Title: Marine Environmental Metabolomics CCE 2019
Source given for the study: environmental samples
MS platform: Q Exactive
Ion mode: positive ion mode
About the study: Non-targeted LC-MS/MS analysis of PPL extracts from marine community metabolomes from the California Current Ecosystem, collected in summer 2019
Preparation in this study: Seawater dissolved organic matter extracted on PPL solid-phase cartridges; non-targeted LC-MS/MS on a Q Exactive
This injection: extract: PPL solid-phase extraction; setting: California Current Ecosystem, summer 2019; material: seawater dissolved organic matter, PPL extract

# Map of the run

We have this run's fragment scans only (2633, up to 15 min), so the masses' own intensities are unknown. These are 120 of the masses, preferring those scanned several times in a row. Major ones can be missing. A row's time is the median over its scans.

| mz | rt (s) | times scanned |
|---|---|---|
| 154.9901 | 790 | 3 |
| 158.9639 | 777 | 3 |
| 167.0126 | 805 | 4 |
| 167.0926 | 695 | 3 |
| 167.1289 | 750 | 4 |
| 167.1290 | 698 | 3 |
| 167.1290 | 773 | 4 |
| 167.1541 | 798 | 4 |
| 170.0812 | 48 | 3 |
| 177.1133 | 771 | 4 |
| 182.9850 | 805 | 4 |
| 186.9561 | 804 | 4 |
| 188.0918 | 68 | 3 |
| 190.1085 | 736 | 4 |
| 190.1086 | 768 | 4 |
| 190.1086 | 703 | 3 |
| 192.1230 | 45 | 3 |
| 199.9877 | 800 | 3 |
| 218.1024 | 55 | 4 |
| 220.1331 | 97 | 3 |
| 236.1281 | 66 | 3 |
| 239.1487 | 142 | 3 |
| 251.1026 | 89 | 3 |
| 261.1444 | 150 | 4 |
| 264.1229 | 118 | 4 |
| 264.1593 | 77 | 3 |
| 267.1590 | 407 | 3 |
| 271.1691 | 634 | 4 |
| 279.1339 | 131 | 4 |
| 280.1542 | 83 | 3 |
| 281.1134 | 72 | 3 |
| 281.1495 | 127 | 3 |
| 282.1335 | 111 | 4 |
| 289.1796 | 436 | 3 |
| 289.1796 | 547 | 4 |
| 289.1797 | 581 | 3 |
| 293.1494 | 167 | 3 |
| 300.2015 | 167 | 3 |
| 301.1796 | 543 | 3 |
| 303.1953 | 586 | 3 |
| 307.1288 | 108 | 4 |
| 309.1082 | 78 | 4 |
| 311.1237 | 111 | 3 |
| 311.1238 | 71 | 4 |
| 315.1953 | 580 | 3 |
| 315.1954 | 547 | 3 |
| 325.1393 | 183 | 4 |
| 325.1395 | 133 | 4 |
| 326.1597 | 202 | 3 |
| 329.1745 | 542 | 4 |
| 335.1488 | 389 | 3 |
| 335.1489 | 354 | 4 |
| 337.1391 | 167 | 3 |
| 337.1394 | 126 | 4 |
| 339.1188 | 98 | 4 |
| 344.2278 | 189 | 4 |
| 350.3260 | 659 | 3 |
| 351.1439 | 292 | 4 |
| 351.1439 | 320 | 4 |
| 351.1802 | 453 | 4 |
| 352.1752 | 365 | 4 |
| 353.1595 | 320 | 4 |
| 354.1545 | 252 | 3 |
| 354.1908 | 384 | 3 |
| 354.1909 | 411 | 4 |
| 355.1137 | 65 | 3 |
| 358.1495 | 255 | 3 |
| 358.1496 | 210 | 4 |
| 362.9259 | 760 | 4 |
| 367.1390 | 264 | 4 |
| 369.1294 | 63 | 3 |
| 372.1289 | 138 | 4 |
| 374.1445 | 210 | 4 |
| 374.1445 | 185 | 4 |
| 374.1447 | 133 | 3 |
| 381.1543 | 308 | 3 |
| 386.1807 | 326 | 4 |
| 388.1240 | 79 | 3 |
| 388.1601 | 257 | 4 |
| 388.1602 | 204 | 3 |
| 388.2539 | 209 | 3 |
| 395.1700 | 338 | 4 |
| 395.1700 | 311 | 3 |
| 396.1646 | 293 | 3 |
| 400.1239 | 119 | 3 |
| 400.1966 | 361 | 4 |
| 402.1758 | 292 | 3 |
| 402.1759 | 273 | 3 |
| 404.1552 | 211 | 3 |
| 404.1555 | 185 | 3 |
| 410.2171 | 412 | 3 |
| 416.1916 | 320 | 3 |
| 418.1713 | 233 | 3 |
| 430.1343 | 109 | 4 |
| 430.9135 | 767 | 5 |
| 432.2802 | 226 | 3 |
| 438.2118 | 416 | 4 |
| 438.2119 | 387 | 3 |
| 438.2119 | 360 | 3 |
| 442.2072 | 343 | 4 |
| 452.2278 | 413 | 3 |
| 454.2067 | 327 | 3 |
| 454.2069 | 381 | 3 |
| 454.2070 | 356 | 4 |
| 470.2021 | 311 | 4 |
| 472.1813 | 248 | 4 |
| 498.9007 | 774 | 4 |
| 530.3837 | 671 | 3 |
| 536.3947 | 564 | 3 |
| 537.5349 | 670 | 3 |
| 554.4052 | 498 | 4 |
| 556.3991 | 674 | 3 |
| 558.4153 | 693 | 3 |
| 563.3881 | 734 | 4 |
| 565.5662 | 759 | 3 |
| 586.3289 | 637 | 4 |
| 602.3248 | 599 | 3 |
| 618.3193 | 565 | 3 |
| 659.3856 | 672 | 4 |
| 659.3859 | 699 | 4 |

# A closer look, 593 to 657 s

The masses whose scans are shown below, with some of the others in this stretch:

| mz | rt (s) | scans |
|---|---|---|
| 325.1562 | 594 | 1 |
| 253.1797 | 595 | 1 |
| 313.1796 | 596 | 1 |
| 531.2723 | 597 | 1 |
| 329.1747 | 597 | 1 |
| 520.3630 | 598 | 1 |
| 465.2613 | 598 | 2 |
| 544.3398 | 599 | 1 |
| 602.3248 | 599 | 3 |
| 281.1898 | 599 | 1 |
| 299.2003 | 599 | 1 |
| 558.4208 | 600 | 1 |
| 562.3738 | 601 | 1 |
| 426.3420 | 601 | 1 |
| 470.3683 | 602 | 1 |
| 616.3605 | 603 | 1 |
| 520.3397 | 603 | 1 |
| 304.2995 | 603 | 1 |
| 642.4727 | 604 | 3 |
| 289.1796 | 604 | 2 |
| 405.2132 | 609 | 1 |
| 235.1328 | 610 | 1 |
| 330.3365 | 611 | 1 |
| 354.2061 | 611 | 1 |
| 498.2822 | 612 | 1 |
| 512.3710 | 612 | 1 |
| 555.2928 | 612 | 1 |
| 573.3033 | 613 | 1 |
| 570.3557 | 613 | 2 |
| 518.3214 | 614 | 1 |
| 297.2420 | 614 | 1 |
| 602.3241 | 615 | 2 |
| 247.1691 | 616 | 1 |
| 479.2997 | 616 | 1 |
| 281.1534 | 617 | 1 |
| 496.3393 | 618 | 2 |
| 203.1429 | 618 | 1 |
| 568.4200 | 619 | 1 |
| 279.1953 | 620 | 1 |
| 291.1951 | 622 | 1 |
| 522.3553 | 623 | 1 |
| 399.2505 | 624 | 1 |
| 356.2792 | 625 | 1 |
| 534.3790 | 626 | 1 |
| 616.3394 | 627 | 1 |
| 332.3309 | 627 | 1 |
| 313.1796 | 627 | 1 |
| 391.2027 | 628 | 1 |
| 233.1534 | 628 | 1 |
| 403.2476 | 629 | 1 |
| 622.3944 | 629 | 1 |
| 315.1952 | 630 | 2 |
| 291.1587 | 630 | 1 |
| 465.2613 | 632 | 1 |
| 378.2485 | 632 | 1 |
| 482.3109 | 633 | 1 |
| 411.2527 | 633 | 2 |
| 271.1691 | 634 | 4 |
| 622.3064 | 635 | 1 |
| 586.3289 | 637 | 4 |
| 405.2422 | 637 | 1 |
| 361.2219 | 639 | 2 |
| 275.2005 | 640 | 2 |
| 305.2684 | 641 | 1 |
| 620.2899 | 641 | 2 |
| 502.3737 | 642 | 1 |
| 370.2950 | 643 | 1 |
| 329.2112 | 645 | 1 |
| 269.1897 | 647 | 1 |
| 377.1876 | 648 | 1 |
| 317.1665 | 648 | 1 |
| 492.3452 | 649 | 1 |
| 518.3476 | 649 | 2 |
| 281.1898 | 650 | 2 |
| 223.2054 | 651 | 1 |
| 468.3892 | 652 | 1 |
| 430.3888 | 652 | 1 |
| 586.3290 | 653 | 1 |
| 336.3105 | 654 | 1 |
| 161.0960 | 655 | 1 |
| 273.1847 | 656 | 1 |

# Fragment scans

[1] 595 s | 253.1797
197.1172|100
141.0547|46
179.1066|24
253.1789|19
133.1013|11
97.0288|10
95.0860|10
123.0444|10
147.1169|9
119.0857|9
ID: Composition C15H25O3+; not identified further. May be an in-source fragment.
Peak assignments:
- 95.0860 C7H11+
- 97.0288 C5H5O2+
- 119.0857 C9H11+
- 123.0444 C7H7O2+
- 141.0547 C7H9O3+
- 147.1169 C11H15+
- 179.1066 C11H15O2+ (loss of C4H10O)
- 197.1172 C11H17O3+ (loss of C4H8)
- 253.1789 C15H25O3+ precursor

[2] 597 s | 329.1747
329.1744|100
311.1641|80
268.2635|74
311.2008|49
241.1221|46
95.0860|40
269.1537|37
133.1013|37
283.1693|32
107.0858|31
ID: Composition C20H25O4+; not identified further.
Peak assignments:
- 95.0860 C7H11+
- 107.0858 C8H11+
- 241.1221 C16H17O2+ (loss of C4H8O2)
- 269.1537 C18H21O2+ (loss of C2H4O2)
- 283.1693 C19H23O2+ (loss of CH2O2)
- 311.1641 C20H23O3+ (loss of H2O)
- 329.1744 C20H25O4+ precursor

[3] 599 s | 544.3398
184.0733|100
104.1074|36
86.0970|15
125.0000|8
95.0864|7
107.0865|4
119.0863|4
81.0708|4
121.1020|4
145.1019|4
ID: Lipid: LPC 20:4 (C28H50NO7P, [M+H]+). The chain is known only by its carbons and double bonds.
Peak assignments:
- 86.0970 C5H12N+
- 95.0864 C7H11+
- 104.1074 C5H14NO+
- 107.0865 C8H11+
- 119.0863 C9H11+
- 125.0000 C2H6O4P+
- 184.0733 C5H15NO4P+

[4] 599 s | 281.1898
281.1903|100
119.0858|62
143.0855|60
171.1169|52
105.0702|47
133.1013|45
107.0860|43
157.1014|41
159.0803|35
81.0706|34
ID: Composition C20H25O+; not identified further.
Peak assignments:
- 81.0706 C6H9+
- 105.0702 C8H9+
- 107.0860 C8H11+
- 119.0858 C9H11+
- 143.0855 C11H11+
- 159.0803 C11H11O+
- 171.1169 C13H15+
- 281.1903 C20H25O+ precursor

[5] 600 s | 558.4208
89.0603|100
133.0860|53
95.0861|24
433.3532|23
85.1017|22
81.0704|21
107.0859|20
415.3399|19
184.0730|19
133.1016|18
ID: Ion C27H60NO10+, likely [M+NH4]+ of C27H56O10; structure open. Likely class: Organooxygen compounds.
Ranked candidates for C27H56O10 [M+NH4]+:
- CCCCCCCCCOCCOCCOCCOCCOCCOCCOCCOCCOCCO, p=18%
- other, p=82%
Peak assignments:
- 81.0704 C6H9+
- 85.1017 C6H13+
- 89.0603 C4H9O2+
- 95.0861 C7H11+
- 107.0859 C8H11+
- 433.3532 C24H49O6+

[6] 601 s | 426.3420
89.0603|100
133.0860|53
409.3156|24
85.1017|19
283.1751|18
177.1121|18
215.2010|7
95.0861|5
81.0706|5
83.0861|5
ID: Ion C21H48NO7+, likely [M+NH4]+ of C21H44O7; structure open. Likely class: Organooxygen compounds.
Ranked candidates for C21H44O7 [M+NH4]+:
- CCCCCCCCCOCCOCCOCCOCCOCCOCCO, p=49%
- other, p=51%
Peak assignments:
- 81.0706 C6H9+
- 83.0861 C6H11+
- 85.1017 C6H13+
- 89.0603 C4H9O2+
- 95.0861 C7H11+
- 177.1121 C8H17O4+
- 215.2010 C13H27O2+
- 283.1751 C12H27O7+

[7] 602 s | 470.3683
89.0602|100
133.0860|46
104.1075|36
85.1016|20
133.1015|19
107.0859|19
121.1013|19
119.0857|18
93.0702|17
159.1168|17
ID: Composition C23H52NO8+; not identified further.
Peak assignments:
- 85.1016 C6H13+
- 89.0602 C4H9O2+
- 93.0702 C7H9+
- 107.0859 C8H11+
- 119.0857 C9H11+
- 121.1013 C9H13+

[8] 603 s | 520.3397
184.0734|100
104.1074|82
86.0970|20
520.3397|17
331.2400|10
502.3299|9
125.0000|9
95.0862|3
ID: Level 3: LPC 18:2 | C26H50NO7P | [M+H]+. The chain is known only by its carbons and double bonds.
Peak assignments:
- 86.0970 C5H12N+
- 104.1074 C5H14NO+
- 125.0000 C2H6O4P+
- 184.0734 C5H15NO4P+
- 331.2400 C18H36O3P+
- 502.3299 C26H49NO6P+ (loss of H2O)
- 520.3397 C26H51NO7P+ precursor

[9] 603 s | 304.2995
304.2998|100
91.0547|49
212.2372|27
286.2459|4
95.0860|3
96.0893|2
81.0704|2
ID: Benzododecinium, CCCCCCCCCCCC[N+](C)(C)Cc1ccccc1 or a close isomer (C21H38N, [M]+). Likely class: Benzene and substituted derivatives.
Peak assignments:
- 91.0547 C7H7+
- 95.0860 C7H11+
- 212.2372 C14H30N+ (loss of C7H8)
- 304.2998 C21H38N+ precursor

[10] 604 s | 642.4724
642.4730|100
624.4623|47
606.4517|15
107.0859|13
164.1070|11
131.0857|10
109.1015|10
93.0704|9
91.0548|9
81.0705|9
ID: Composition C39H64NO6+; not identified further.
Peak assignments:
- 81.0705 C6H9+
- 91.0548 C7H7+
- 93.0704 C7H9+
- 107.0859 C8H11+
- 109.1015 C8H13+
- 131.0857 C10H11+
- 164.1070 C10H14NO+
- 606.4517 C39H60NO4+ (loss of 2 H2O)
- 624.4623 C39H62NO5+ (loss of H2O)
- 642.4730 C39H64NO6+ precursor

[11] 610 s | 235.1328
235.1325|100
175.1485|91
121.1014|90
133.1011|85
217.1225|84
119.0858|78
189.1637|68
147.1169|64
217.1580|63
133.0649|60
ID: Composition C14H19O3+; not identified further.
Peak assignments:
- 119.0858 C9H11+
- 121.1014 C9H13+
- 133.0649 C9H9O+
- 147.1169 C11H15+ (loss of C3H4O3)
- 217.1225 C14H17O2+ (loss of H2O)
- 235.1325 C14H19O3+ precursor

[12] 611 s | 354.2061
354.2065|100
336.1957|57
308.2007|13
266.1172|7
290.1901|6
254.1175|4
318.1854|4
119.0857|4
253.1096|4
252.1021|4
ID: Composition C22H28NO3+; not identified further.
Peak assignments:
- 119.0857 C9H11+
- 252.1021 C16H14NO2+
- 254.1175 C16H16NO2+
- 318.1854 C22H24NO+ (loss of 2 H2O)
- 336.1957 C22H26NO2+ (loss of H2O)
- 354.2065 C22H28NO3+ precursor

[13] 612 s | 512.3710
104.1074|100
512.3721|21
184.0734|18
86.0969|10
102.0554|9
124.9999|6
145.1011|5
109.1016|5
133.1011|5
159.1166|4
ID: Ion C25H55NO7P+, likely [M+H]+ of C25H54NO7P; structure open. Likely class: Glycerophospholipids.
Ranked candidates for C25H54NO7P [M+H]+:
- 1-O-(2-methoxyhexadecyl)-glycerol-3-phosphocholine, CCCCCCCCCCCCCCC(COCC(O)COP(=O)([O-])OCC[N+](C)(C)C)OC, p=24%
- other, p=76%
Peak assignments:
- 86.0969 C5H12N+
- 102.0554 C4H8NO2+
- 104.1074 C5H14NO+
- 109.1016 C8H13+
- 124.9999 C2H6O4P+
- 184.0734 C5H15NO4P+
- 512.3721 C25H55NO7P+ precursor

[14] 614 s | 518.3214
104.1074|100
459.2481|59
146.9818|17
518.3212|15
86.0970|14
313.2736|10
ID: LPC 16:0, C24H50NO7P, [M+Na]+ (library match). Belongs to lysophosphatidylcholine.
Peak assignments:
- 86.0970 C5H12N+
- 104.1074 C5H14NO+
- 146.9818 C2H5NaO4P+
- 459.2481 C21H41NaO7P+ (loss of C3H9N)
- 518.3212 C24H50NNaO7P+ precursor

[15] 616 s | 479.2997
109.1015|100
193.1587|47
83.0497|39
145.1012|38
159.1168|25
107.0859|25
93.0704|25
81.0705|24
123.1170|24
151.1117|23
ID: Composition C27H43O7+; not identified further.
Peak assignments:
- 81.0705 C6H9+
- 83.0497 C5H7O+
- 93.0704 C7H9+
- 107.0859 C8H11+
- 109.1015 C8H13+
- 123.1170 C9H15+
- 151.1117 C10H15O+
- 193.1587 C13H21O+

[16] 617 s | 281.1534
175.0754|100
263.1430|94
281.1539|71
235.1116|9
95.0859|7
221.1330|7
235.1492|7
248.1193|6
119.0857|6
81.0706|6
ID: Composition C19H21O2+; not identified further.
Peak assignments:
- 81.0706 C6H9+
- 95.0859 C7H11+
- 119.0857 C9H11+
- 175.0754 C11H11O2+
- 221.1330 C17H17+ (loss of C2H4O2)
- 235.1116 C17H15O+ (loss of C2H6O)
- 235.1492 C18H19+ (loss of CH2O2)
- 263.1430 C19H19O+ (loss of H2O)
- 281.1539 C19H21O2+ precursor

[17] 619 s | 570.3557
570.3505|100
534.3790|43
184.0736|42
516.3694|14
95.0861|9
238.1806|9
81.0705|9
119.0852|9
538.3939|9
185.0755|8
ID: [M+H]+ of LPC 22:5, C30H52NO7P (rule-based lipid annotation).
Peak assignments:
- 81.0705 C6H9+
- 95.0861 C7H11+
- 119.0852 C9H11+
- 184.0736 C5H15NO4P+
- 238.1806 C14H24NO2+
- 570.3505 C30H53NO7P+ precursor

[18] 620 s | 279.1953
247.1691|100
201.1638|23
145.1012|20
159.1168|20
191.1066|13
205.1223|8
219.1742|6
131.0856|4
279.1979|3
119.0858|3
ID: Composition C17H27O3+; not identified further.
Peak assignments:
- 191.1066 C12H15O2+ (loss of C5H12O)
- 201.1638 C15H21+ (loss of C2H6O3)
- 205.1223 C13H17O2+ (loss of C4H10O)
- 219.1742 C15H23O+ (loss of C2H4O2)
- 247.1691 C16H23O2+ (loss of CH4O)
- 279.1979 C17H27O3+ precursor

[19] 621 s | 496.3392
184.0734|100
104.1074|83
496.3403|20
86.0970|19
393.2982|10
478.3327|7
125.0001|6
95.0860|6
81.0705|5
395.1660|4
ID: Elutes with scan 14, and together they fit one molecule, C24H50NO7P, as [M+Na]+ there and [M+H]+ here. Lipid: LPC 16:0 (C24H50NO7P, [M+H]+).
Peak assignments:
- 81.0705 C6H9+
- 86.0970 C5H12N+
- 95.0860 C7H11+
- 104.1074 C5H14NO+
- 125.0001 C2H6O4P+
- 184.0734 C5H15NO4P+
- 496.3403 C24H51NO7P+ precursor

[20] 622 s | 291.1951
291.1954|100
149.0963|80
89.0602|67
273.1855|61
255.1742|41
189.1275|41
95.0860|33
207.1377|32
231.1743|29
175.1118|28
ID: Composition C18H27O3+; not identified further.
Peak assignments:
- 95.0860 C7H11+
- 149.0963 C10H13O+
- 175.1118 C12H15O+
- 189.1275 C13H17O+
- 207.1377 C13H19O2+ (loss of C5H8O)
- 231.1743 C16H23O+ (loss of C2H4O2)
- 255.1742 C18H23O+ (loss of 2 H2O)
- 273.1855 C18H25O2+ (loss of H2O)
- 291.1954 C18H27O3+ precursor

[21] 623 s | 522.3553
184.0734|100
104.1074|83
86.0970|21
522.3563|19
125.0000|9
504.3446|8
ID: Fragments are those of a lysophosphatidylcholine. Mass fits LPC 18:1, C26H52NO7P, as [M+H]+. The chain is known only by its carbons and double bonds.
Peak assignments:
- 86.0970 C5H12N+
- 104.1074 C5H14NO+
- 125.0000 C2H6O4P+
- 184.0734 C5H15NO4P+
- 522.3563 C26H53NO7P+ precursor

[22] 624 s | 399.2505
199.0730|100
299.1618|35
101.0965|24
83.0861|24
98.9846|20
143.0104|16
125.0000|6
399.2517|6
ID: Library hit: Tri(butoxyethyl)phosphate; C18H39O7P; [M+H]+; CCCCOCCOP(=O)(OCCOCCCC)OCCOCCCC. (Organic phosphoric acids and derivatives).
Peak assignments:
- 83.0861 C6H11+
- 98.9846 H4O4P+
- 101.0965 C6H13O+ (piece *CCOCCCC)
- 125.0000 C2H6O4P+
- 143.0104 C2H8O5P+
- 199.0730 C6H16O5P+
- 299.1618 C12H28O6P+ (piece *OP(=O)(OCCOCCCC)OCCOCCCC)
- 399.2517 C18H40O7P+ precursor

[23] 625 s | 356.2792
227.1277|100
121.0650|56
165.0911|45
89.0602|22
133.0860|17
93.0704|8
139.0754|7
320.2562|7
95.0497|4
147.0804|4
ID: Composition C20H38NO4+; not identified further.
Peak assignments:
- 93.0704 C7H9+
- 95.0497 C6H7O+
- 121.0650 C8H9O+
- 139.0754 C8H11O2+
- 165.0911 C10H13O2+
- 227.1277 C12H19O4+

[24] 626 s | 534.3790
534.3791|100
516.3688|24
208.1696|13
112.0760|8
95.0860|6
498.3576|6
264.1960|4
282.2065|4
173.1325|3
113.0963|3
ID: Composition C31H52NO6+; not identified further.
Peak assignments:
- 95.0860 C7H11+
- 112.0760 C6H10NO+
- 113.0963 C7H13O+
- 173.1325 C13H17+
- 208.1696 C13H22NO+
- 264.1960 C16H26NO2+
- 282.2065 C16H28NO3+
- 498.3576 C31H48NO4+ (loss of 2 H2O)
- 516.3688 C31H50NO5+ (loss of H2O)
- 534.3791 C31H52NO6+ precursor

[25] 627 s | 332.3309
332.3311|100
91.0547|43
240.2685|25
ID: Benzyl-dimethyl-tetradecylammonium, CCCCCCCCCCCCCC[N+](C)(C)Cc1ccccc1 or a close isomer (C23H42N, [M]+). Likely class: Benzene and substituted derivatives.
Peak assignments:
- 91.0547 C7H7+
- 240.2685 C16H34N+ (loss of C7H8)
- 332.3311 C23H42N+ precursor

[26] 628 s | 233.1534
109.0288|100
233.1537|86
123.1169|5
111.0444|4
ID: Composition C15H21O2+; not identified further.
Peak assignments:
- 109.0288 C6H5O2+
- 111.0444 C6H7O2+
- 123.1169 C9H15+
- 233.1537 C15H21O2+ precursor

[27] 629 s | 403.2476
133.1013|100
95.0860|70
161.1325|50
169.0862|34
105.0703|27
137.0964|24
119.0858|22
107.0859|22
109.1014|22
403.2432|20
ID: Composition C24H35O5+; not identified further.
Peak assignments:
- 95.0860 C7H11+
- 105.0703 C8H9+
- 107.0859 C8H11+
- 109.1014 C8H13+
- 119.0858 C9H11+
- 137.0964 C9H13O+
- 161.1325 C12H17+
- 169.0862 C9H13O3+

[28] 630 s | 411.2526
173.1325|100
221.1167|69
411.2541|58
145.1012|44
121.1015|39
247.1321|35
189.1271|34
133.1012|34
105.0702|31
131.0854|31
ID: Composition C26H35O4+; not identified further.
Peak assignments:
- 105.0702 C8H9+
- 121.1015 C9H13+
- 131.0854 C10H11+
- 173.1325 C13H17+
- 189.1271 C13H17O+
- 411.2541 C26H35O4+ precursor

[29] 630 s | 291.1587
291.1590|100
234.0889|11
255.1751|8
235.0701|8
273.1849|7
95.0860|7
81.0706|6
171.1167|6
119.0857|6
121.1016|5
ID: Ion C17H23O4+, likely [M+H]+ of C17H22O4; structure open.
Peak assignments:
- 81.0706 C6H9+
- 95.0860 C7H11+
- 119.0857 C9H11+
- 121.1016 C9H13+
- 171.1167 C13H15+
- 234.0889 C13H14O4+•
- 291.1590 C17H23O4+ precursor

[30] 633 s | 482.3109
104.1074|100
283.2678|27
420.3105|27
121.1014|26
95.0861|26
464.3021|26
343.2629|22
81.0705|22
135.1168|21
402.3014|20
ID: Ion formula probably C26H44NO7+.
Peak assignments:
- 81.0705 C6H9+
- 95.0861 C7H11+
- 104.1074 C5H14NO+
- 121.1014 C9H13+
- 135.1168 C10H15+
- 402.3014 C25H40NO3+ (loss of CH4O4)
- 464.3021 C26H42NO6+ (loss of H2O)

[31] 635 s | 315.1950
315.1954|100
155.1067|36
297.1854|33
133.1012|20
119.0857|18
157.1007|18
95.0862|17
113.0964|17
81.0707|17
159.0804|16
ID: Composition C20H27O3+; not identified further.
Peak assignments:
- 81.0707 C6H9+
- 95.0862 C7H11+
- 113.0964 C7H13O+
- 119.0857 C9H11+
- 155.1067 C9H15O2+
- 159.0804 C11H11O+
- 297.1854 C20H25O2+ (loss of H2O)
- 315.1954 C20H27O3+ precursor

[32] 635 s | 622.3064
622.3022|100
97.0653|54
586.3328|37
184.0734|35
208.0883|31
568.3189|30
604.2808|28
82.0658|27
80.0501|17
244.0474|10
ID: Neutral losses: HCl to 586.3328. Fragments with one fitting formula: 97.0653 C6H9O+, 82.0658 C5H8N+, 80.0501 C5H6N+.

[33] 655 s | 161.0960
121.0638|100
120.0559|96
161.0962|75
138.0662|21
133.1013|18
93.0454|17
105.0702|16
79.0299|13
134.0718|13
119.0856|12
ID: Ion formula probably C11H13O+.

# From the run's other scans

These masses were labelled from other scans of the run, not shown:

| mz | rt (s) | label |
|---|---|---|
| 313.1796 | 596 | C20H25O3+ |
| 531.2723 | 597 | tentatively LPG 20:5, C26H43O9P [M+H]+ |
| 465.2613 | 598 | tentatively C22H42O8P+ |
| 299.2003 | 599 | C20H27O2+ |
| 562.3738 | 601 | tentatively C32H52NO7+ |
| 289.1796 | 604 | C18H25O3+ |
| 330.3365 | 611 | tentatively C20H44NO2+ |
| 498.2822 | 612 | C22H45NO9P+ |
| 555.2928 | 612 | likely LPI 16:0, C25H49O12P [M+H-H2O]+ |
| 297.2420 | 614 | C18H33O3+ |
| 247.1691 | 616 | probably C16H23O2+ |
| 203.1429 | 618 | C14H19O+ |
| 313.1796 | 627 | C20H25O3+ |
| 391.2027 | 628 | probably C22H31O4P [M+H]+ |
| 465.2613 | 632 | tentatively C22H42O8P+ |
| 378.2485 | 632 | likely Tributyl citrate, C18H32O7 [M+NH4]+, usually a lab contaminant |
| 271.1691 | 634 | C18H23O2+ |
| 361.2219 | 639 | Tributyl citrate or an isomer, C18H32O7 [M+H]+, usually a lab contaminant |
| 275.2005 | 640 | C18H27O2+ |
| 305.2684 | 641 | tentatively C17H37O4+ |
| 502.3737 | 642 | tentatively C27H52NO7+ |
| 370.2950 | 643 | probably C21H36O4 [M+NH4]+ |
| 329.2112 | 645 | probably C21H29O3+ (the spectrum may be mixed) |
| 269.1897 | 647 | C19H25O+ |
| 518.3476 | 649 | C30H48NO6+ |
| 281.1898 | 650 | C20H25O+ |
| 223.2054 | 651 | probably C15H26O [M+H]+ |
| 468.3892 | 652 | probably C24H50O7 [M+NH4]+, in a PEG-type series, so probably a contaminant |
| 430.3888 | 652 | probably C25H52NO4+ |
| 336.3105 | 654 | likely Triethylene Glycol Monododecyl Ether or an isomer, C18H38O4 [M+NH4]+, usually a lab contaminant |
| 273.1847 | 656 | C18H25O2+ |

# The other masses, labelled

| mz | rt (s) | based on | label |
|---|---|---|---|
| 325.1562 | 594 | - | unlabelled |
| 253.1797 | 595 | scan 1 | C15H25O3+ |
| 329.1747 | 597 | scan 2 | C20H25O4+ |
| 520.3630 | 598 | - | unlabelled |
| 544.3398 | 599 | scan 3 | LPC 20:4, C28H50NO7P [M+H]+ |
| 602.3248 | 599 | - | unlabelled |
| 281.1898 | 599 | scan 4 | C20H25O+ |
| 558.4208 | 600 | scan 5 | probably C27H56O10 [M+NH4]+ |
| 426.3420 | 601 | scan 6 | probably C21H44O7 [M+NH4]+ |
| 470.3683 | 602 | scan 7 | C23H52NO8+ |
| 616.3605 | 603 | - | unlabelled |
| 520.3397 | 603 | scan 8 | LPC 18:2, C26H50NO7P [M+H]+ |
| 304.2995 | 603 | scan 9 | Benzododecinium or an isomer, C21H38N [M]+, usually a lab contaminant |
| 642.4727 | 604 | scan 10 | C39H64NO6+ |
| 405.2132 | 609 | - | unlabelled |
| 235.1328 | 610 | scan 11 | C14H19O3+ |
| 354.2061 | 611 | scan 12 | C22H28NO3+ |
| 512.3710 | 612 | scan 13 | probably C25H54NO7P [M+H]+ |
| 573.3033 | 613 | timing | probably [M+H]+ of the molecule that gives 555.2928 (likely LPI 16:0) |
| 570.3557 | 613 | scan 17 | LPC 22:5, C30H52NO7P [M+H]+ |
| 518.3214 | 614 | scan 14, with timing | probably [M+Na]+ of the molecule that gives 496.3393 (LPC 16:0) |
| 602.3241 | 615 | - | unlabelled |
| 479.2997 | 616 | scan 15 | C27H43O7+ |
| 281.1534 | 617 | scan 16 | C19H21O2+ |
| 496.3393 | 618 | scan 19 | LPC 16:0, C24H50NO7P [M+H]+ |
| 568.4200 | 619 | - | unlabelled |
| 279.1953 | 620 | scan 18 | C17H27O3+ |
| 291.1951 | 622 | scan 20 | C18H27O3+ |
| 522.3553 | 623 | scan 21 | LPC 18:1, C26H52NO7P [M+H]+ |
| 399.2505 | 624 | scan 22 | putatively Tri(butoxyethyl)phosphate, C18H39O7P [M+H]+, usually a lab contaminant |
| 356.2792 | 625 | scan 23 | C20H38NO4+ |
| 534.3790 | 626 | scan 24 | C31H52NO6+ |
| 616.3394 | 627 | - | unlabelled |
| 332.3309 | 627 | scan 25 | Benzyl-dimethyl-tetradecylammonium or an isomer, C23H42N [M]+, usually a lab contaminant |
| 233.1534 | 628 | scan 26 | C15H21O2+ |
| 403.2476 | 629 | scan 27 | C24H35O5+ |
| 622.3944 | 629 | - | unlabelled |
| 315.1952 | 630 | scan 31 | C20H27O3+ |
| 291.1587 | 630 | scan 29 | probably C17H22O4 [M+H]+ |
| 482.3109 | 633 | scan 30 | tentatively C26H44NO7+ |
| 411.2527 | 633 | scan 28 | C26H35O4+ |
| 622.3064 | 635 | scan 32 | unlabelled |
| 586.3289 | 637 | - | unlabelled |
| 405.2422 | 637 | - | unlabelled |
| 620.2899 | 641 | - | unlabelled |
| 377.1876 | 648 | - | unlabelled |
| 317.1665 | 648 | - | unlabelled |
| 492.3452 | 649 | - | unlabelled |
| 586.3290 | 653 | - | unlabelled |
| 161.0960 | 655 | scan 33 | tentatively C11H13O+ |

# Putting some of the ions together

- At 612 s, 2 masses probably come from one molecule, likely LPI 16:0 (C25H49O12P): 555.2928 [M+H-H2O]+ and 573.3033 [M+H]+.
- At 618 s, 2 masses probably come from one molecule, LPC 16:0 (C24H50NO7P): 496.3393 [M+H]+ and 518.3214 [M+Na]+.